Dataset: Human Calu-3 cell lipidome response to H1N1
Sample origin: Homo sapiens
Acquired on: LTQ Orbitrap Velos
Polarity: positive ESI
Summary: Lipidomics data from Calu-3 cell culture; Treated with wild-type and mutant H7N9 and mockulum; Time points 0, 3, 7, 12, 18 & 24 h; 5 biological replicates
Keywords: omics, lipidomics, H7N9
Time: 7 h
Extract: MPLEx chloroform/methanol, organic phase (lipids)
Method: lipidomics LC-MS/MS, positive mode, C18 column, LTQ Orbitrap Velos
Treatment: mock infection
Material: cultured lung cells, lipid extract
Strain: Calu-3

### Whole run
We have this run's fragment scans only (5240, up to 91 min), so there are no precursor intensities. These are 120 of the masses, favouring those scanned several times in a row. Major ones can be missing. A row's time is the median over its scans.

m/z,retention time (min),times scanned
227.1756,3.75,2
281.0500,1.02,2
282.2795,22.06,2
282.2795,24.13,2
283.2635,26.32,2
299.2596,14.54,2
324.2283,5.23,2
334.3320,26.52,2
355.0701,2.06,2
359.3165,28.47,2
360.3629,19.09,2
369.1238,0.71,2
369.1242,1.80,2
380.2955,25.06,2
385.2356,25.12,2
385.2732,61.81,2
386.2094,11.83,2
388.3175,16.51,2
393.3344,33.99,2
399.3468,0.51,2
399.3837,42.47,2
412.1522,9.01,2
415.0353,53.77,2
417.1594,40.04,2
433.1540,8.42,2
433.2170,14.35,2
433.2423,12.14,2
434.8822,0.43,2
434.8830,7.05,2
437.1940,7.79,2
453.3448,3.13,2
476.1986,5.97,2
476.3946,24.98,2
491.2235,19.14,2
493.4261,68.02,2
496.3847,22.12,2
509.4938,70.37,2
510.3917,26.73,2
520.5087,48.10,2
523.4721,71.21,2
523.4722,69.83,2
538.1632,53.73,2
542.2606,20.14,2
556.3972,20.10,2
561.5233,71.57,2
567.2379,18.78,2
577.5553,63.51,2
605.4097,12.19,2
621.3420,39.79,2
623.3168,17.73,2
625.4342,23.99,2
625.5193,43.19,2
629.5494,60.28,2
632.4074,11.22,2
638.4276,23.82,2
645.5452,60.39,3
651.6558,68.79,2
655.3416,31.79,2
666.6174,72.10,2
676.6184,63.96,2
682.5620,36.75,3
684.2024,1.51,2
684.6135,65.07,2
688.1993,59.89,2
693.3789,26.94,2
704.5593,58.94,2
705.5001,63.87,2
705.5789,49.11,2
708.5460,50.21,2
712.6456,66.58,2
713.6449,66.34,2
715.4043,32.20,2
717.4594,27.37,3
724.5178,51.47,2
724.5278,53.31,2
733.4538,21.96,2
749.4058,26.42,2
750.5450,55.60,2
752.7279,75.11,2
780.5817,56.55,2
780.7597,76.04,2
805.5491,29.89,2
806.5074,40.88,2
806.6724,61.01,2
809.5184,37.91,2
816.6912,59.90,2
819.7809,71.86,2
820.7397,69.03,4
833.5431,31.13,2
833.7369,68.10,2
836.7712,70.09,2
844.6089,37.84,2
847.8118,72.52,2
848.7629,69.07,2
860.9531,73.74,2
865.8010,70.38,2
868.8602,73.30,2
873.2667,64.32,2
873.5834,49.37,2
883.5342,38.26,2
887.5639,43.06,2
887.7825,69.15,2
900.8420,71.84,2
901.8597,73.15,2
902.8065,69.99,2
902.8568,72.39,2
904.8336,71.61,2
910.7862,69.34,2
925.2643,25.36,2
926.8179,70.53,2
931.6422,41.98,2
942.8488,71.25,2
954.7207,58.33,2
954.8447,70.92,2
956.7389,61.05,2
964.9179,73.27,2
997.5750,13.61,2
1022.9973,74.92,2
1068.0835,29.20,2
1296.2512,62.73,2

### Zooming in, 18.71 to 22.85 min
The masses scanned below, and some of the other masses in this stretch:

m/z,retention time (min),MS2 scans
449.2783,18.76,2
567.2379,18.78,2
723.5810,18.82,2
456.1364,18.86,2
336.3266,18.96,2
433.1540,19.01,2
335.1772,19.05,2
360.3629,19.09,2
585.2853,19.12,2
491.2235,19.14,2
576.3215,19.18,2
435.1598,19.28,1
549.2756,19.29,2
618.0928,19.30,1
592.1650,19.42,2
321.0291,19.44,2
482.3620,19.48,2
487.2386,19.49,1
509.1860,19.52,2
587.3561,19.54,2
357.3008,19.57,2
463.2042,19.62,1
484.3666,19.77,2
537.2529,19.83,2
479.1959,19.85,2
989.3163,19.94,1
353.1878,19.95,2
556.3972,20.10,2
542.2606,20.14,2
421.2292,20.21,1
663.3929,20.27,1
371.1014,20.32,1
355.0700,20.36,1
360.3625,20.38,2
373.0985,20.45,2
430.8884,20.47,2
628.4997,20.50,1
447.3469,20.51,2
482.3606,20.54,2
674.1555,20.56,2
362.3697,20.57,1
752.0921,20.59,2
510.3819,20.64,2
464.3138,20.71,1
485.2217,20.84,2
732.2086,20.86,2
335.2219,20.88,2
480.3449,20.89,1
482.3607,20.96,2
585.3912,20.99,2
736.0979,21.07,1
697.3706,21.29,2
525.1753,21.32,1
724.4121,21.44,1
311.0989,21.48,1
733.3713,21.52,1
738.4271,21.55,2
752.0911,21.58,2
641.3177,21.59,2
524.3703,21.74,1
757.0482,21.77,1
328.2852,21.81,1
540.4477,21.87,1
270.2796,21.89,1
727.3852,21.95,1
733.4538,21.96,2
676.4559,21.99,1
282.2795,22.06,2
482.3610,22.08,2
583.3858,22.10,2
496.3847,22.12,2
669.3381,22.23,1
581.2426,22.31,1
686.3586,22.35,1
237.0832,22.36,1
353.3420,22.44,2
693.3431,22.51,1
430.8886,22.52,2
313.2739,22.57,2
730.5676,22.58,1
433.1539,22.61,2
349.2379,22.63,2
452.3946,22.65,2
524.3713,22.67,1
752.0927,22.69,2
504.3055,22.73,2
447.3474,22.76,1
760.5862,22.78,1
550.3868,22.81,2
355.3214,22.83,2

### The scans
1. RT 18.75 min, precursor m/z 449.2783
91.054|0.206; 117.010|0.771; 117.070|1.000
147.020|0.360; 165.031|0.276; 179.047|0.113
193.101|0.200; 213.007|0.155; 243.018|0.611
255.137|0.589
Fragments with one fitting formula: 117.070 C9H9+, 91.054 C7H7+. Possible markers: 91.054 (benzyl or tropylium).

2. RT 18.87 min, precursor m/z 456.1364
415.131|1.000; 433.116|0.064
Tentative formulas, best first: C16H26NO14+, score 0.11.

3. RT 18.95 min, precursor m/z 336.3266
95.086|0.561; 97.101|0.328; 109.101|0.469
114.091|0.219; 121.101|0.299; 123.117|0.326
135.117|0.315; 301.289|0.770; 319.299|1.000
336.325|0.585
Tentatively the lipid FA 22:2 amide (C22H41NO, [M+H]+). Estimated probability 0.62.
Peak formulas, by exact mass:
336.325 C22H42NO+ (precursor)
319.299 C22H39O+ loss of NH3
301.289 C22H37+ loss of H2O + NH3
135.117 C10H15+
123.117 C9H15+
121.101 C9H13+
114.091 C6H12NO+
109.101 C8H13+
97.101 C7H13+
95.086 C7H11+

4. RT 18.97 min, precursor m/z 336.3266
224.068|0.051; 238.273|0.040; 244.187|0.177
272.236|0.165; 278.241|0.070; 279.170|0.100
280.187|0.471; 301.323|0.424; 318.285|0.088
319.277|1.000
The ion is C22H42NO+. This scan alone may not settle the call. Much of the strong signal is not assigned to this ion.

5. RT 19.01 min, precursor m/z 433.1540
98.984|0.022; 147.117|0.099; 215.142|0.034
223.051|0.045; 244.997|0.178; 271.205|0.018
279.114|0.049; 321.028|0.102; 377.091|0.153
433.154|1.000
Tentative formulas, best first: C24H27NaO4P+, score 0.16. Losses from the precursor: C4H8 to 377.091. Fragments with one fitting formula: 147.117 C11H15+.

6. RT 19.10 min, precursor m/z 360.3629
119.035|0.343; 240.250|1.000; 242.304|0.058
The ion is C25H46N+. This scan alone may not settle the call.

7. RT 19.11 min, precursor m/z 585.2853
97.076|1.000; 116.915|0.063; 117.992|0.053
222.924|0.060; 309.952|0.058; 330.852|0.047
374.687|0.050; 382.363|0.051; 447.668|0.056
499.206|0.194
Tentative composition C37H37N4O3+. Estimated probability 0.62.
Peak formulas, by exact mass:
499.206 C36H25N3+•
97.076 C5H9N2+

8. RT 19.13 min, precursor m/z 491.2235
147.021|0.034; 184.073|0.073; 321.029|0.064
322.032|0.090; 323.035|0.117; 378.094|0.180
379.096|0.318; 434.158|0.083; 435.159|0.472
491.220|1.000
Losses from the precursor: C4H8 to 435.159.

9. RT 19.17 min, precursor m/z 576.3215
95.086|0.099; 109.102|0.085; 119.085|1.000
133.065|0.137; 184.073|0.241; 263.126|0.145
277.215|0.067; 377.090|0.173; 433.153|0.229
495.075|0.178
Fragments with one fitting formula: 119.085 C9H11+, 109.102 C8H13+, 95.086 C7H11+.

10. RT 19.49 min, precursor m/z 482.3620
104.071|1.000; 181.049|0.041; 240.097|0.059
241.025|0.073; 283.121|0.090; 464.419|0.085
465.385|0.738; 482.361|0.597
Likely the lipid LPC O-16:0 (C24H52NO6P, [M+H]+). This scan alone may not settle the call. Estimated probability 0.85.
Peak formulas, by exact mass:
482.361 C24H53NO6P+ (precursor)
104.071 C4H10NO2+

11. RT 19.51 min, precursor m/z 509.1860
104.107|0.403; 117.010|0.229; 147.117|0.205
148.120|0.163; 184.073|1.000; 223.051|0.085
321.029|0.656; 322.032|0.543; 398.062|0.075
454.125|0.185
Fragments with one fitting formula: 147.117 C11H15+, 104.107 C5H14NO+. Possible markers: 104.107 (choline).

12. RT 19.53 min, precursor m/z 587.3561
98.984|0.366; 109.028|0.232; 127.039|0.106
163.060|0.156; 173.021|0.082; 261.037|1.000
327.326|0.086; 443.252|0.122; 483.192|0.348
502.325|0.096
Tentative composition C32H52NaO8+. This scan alone may not settle the call. Estimated probability 0.68.
Peak formulas, by exact mass:
327.326 C21H43O2+
261.037 C11H10NaO6+
173.021 C8H6NaO3+
163.060 C6H11O5+
127.039 C6H7O3+
109.028 C6H5O2+

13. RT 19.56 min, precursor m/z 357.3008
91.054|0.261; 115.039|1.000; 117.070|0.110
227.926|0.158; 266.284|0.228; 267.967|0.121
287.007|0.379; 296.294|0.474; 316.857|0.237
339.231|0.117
Ion C21H41O4+, likely [M+H]+ of C21H40O4; structure open.

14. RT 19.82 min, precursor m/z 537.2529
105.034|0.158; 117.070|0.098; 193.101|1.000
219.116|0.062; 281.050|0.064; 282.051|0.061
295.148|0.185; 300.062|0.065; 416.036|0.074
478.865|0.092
Tentative formulas, best first: C28H43O6P2+, score 0.48; C24H41O13+, score 0.21. Fragments with one fitting formula: 117.070 C9H9+.

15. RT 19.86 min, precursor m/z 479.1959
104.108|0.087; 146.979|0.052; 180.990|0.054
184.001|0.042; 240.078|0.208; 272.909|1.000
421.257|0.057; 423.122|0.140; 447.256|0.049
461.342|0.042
Tentative composition C21H37O8P2+. This scan alone may not settle the call. Much of the strong signal is not assigned to this ion.

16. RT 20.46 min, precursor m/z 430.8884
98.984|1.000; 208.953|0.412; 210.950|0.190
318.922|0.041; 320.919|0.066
Reads as inorganic or metal-containing ion. Estimated probability 0.80.

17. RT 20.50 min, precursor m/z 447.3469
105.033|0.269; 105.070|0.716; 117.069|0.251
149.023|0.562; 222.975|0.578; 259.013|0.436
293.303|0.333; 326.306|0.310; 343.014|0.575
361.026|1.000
Tentative composition C28H47O4+.

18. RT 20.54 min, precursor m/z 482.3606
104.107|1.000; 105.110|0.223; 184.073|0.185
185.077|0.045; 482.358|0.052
Likely the lipid LPC O-16:0 (C24H52NO6P, [M+H]+). Estimated probability 0.84.
Peak formulas, by exact mass:
482.358 C24H53NO6P+ (precursor)
184.073 C5H15NO4P+
104.107 C5H14NO+

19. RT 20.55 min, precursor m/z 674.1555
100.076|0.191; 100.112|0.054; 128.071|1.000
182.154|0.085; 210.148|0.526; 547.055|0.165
Tentative formulas, best first: C27H32NO19+, score 0.78; C20H37NO22P+, score 0.10. If C27H32NO19+: peaks explained: 547.055 C20H19O18+, 210.148 C12H20NO2+, 182.154 C11H20NO+.

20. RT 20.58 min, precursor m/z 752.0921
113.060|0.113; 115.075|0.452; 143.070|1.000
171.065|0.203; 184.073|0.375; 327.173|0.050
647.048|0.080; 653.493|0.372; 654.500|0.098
Tentative formulas, best first: C28H27NNaO22+, score 0.30; C23H31NO25P+, score 0.25. Fragments with one fitting formula: 143.070 C7H11O3+, 115.075 C6H11O2+, 113.060 C6H9O2+.

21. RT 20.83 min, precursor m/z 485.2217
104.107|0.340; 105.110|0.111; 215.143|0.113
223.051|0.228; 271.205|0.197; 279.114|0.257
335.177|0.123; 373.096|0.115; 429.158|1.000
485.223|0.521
Losses from the precursor: C4H8 to 429.158. Fragments with one fitting formula: 104.107 C5H14NO+. Possible markers: 104.107 (choline).

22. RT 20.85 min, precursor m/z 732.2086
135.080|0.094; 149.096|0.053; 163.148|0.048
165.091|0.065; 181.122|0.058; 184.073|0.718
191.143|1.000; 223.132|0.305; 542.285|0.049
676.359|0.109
Tentative formulas, best first: C41H34NO12+, score 0.21. Fragments with one fitting formula: 149.096 C10H13O+, 135.080 C9H11O+.

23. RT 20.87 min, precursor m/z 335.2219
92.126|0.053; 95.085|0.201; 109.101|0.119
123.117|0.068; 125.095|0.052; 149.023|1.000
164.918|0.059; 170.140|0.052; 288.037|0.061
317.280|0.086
Tentative composition C20H31O4+. Estimated probability 0.68.
Peak formulas, by exact mass:
149.023 C8H5O3+ loss of C12H26O
123.117 C9H15+
109.101 C8H13+
95.085 C7H11+

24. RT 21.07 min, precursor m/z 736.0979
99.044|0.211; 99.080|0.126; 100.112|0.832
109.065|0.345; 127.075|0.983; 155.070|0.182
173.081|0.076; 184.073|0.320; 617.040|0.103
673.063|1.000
Fragments with one fitting formula: 127.075 C7H11O2+, 109.065 C7H9O+, 100.112 C6H14N+, 99.080 C6H11O+, 99.044 C5H7O2+.

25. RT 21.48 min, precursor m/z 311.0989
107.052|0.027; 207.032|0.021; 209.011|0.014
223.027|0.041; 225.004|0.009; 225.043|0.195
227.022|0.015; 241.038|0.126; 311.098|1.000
Reads as siloxane background ion. Estimated probability 0.95.

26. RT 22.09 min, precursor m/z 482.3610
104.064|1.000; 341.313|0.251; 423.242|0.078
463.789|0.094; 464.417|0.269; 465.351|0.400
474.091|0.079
The ion is C24H53NO6P+. This scan alone may not settle the call.

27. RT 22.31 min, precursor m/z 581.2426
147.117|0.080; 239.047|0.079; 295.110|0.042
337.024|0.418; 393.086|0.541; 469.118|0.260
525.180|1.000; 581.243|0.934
Tentative formulas, best first: C23H42NaO15+, score 0.14. Losses from the precursor: C4H8 to 525.180. Fragments with one fitting formula: 147.117 C11H15+.

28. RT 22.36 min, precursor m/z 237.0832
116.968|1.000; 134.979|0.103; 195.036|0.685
Reads as inorganic or metal-containing ion. Estimated probability 0.93.

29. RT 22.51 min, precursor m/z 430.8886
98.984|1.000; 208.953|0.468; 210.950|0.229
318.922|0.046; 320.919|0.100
Reads as inorganic or metal-containing ion. Estimated probability 0.80.

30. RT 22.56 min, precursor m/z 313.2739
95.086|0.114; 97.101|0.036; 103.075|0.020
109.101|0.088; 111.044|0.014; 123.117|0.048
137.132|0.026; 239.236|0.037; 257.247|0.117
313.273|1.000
The ion is C19H37O3+. Estimated probability 1.00. Class: Glycerolipids.
Peak formulas, by exact mass:
313.273 C19H37O3+ (precursor)
257.247 C16H33O2+ loss of C3H4O
239.236 C16H31O+ loss of C3H6O2
137.132 C10H17+ loss of C9H20O3
123.117 C9H15+ loss of C10H22O3
111.044 C6H7O2+
109.101 C8H13+
103.075 C5H11O2+
97.101 C7H13+
95.086 C7H11+

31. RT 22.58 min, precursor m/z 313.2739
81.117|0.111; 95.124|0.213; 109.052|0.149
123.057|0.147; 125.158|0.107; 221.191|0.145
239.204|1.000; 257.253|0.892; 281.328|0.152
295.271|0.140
The ion is C19H37O3+. This scan alone may not settle the call.

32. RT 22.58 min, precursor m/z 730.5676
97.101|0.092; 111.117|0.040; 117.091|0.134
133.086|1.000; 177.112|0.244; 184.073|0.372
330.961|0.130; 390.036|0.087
Fragments with one fitting formula: 133.086 C6H13O3+, 117.091 C6H13O2+, 97.101 C7H13+. Possible markers: 133.086 (polyethylene glycol unit).

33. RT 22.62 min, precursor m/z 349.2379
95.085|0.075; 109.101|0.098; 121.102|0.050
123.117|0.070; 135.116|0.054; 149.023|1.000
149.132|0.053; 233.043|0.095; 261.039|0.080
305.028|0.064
Ion C21H33O4+, likely [M+H]+ of C21H32O4; structure open. Estimated probability 0.79.
Peak formulas, by exact mass:
149.132 C11H17+
149.023 C8H5O3+
135.116 C10H15+
123.117 C9H15+
121.102 C9H13+
109.101 C8H13+
95.085 C7H11+

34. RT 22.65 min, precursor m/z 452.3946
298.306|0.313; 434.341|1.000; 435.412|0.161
Tentative composition C24H54NO6+. This scan alone may not settle the call. Much of the strong signal is not assigned to this ion.

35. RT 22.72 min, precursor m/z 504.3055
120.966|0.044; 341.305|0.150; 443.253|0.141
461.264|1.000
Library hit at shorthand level: LPE 18:0 | C23H48NO7P | [M+Na]+. Branching and the place of the chain on the backbone are not determined.
Peak formulas, by exact mass:
461.264 C21H43NaO7P+ loss of C2H5N
443.253 C21H41NaO6P+ loss of C2H7NO
341.305 C21H41O3+ loss of C2H7NNaO4P

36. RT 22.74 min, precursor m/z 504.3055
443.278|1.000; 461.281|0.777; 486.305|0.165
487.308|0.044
Likely the lipid LPE 18:0 (C23H48NO7P, [M+Na]+). This scan alone may not settle the call. Estimated probability 0.89.

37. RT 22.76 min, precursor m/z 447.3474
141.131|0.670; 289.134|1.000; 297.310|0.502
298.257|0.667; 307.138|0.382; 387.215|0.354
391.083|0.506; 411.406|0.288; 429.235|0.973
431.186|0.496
The ion is C28H47O4+. This scan alone may not settle the call. Much of the strong signal is not assigned to this ion.

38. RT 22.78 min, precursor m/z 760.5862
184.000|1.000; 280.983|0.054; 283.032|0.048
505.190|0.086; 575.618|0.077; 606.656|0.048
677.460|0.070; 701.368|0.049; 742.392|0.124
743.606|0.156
The ion is C42H83NO8P+.

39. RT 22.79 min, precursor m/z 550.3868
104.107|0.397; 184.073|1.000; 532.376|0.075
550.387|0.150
lysophosphatidylcholine; LPC 20:1; C28H56NO7P; [M+H]+.
Peak formulas, by exact mass:
550.387 C28H57NO7P+ (precursor)
532.376 C28H55NO6P+ loss of H2O
184.073 C5H15NO4P+
104.107 C5H14NO+

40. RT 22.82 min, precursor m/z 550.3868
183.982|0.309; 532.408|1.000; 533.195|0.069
The ion is C28H57NO7P+. This scan alone may not settle the call. Much of the strong signal is not assigned to this ion.

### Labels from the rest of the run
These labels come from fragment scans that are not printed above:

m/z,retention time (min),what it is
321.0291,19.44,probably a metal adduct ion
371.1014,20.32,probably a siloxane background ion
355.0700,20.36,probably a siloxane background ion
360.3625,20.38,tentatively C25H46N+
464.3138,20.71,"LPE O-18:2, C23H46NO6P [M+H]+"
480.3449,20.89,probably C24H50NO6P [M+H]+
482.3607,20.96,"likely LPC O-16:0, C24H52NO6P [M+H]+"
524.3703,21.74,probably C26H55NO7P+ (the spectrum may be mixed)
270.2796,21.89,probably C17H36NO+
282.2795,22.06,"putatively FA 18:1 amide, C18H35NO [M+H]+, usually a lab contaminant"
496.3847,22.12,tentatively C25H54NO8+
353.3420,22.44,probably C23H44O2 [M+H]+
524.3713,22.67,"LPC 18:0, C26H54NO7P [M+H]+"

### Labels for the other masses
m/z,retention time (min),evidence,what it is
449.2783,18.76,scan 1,unknown
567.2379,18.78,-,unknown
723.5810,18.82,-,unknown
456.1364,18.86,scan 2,unknown
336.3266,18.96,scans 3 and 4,"tentatively FA 22:2 amide, C22H41NO [M+H]+, usually a lab contaminant"
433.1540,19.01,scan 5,unknown
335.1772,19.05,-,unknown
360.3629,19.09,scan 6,probably C25H46N+
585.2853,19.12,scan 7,tentatively C37H37N4O3+
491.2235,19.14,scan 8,unknown
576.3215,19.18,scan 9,unknown
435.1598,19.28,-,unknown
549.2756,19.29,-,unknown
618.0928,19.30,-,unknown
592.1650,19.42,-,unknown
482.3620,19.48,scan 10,"likely LPC O-16:0, C24H52NO6P [M+H]+"
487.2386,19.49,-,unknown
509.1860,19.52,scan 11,unknown
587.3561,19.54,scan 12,tentatively C32H52NaO8+
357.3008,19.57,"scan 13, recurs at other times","probably C21H40O4 [M+H]+ (perhaps background, or a peak's tail)"
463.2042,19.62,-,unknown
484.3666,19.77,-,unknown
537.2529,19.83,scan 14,unknown
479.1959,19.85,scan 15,tentatively C21H37O8P2+ (the spectrum may be mixed)
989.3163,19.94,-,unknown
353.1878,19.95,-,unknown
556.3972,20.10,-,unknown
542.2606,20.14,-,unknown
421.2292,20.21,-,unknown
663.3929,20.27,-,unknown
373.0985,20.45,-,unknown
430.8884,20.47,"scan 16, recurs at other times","probably an inorganic or metal-containing ion (perhaps background, or a peak's tail)"
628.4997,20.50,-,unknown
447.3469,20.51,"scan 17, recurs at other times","tentatively C28H47O4+ (perhaps background, or a peak's tail)"
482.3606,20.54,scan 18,"likely LPC O-16:0, C24H52NO6P [M+H]+"
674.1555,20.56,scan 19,unknown
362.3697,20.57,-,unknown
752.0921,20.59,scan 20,unknown
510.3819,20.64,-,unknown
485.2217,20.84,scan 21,unknown
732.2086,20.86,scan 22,unknown
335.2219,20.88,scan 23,tentatively C20H31O4+
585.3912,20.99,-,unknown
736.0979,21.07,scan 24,unknown
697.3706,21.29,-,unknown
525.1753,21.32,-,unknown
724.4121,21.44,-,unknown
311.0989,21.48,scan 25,probably a siloxane background ion
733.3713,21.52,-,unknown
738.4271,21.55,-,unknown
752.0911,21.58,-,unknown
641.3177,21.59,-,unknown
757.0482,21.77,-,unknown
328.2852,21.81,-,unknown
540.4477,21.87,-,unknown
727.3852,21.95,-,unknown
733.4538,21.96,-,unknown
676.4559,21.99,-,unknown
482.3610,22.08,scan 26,probably C24H53NO6P+
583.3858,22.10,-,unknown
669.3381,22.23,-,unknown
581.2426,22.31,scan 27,unknown
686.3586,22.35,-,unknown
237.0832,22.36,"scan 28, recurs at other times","probably an inorganic or metal-containing ion (perhaps background, or a peak's tail)"
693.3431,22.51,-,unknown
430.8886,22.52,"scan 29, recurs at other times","probably an inorganic or metal-containing ion (perhaps background, or a peak's tail)"
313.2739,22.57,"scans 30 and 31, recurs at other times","C19H37O3+ (perhaps background, or a peak's tail)"
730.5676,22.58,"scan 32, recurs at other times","unknown (perhaps background, or a peak's tail)"
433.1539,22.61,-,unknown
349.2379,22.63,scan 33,probably C21H32O4 [M+H]+
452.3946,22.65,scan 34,tentatively C24H54NO6+ (the spectrum may be mixed)
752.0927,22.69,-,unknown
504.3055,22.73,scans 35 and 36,"putatively LPE 18:0, C23H48NO7P [M+Na]+"
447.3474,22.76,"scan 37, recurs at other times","probably C28H47O4+ (the spectrum may be mixed) (perhaps background, or a peak's tail)"
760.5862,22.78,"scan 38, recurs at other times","probably C42H83NO8P+ (perhaps background, or a peak's tail)"
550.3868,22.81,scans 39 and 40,"LPC 20:1, C28H56NO7P [M+H]+"
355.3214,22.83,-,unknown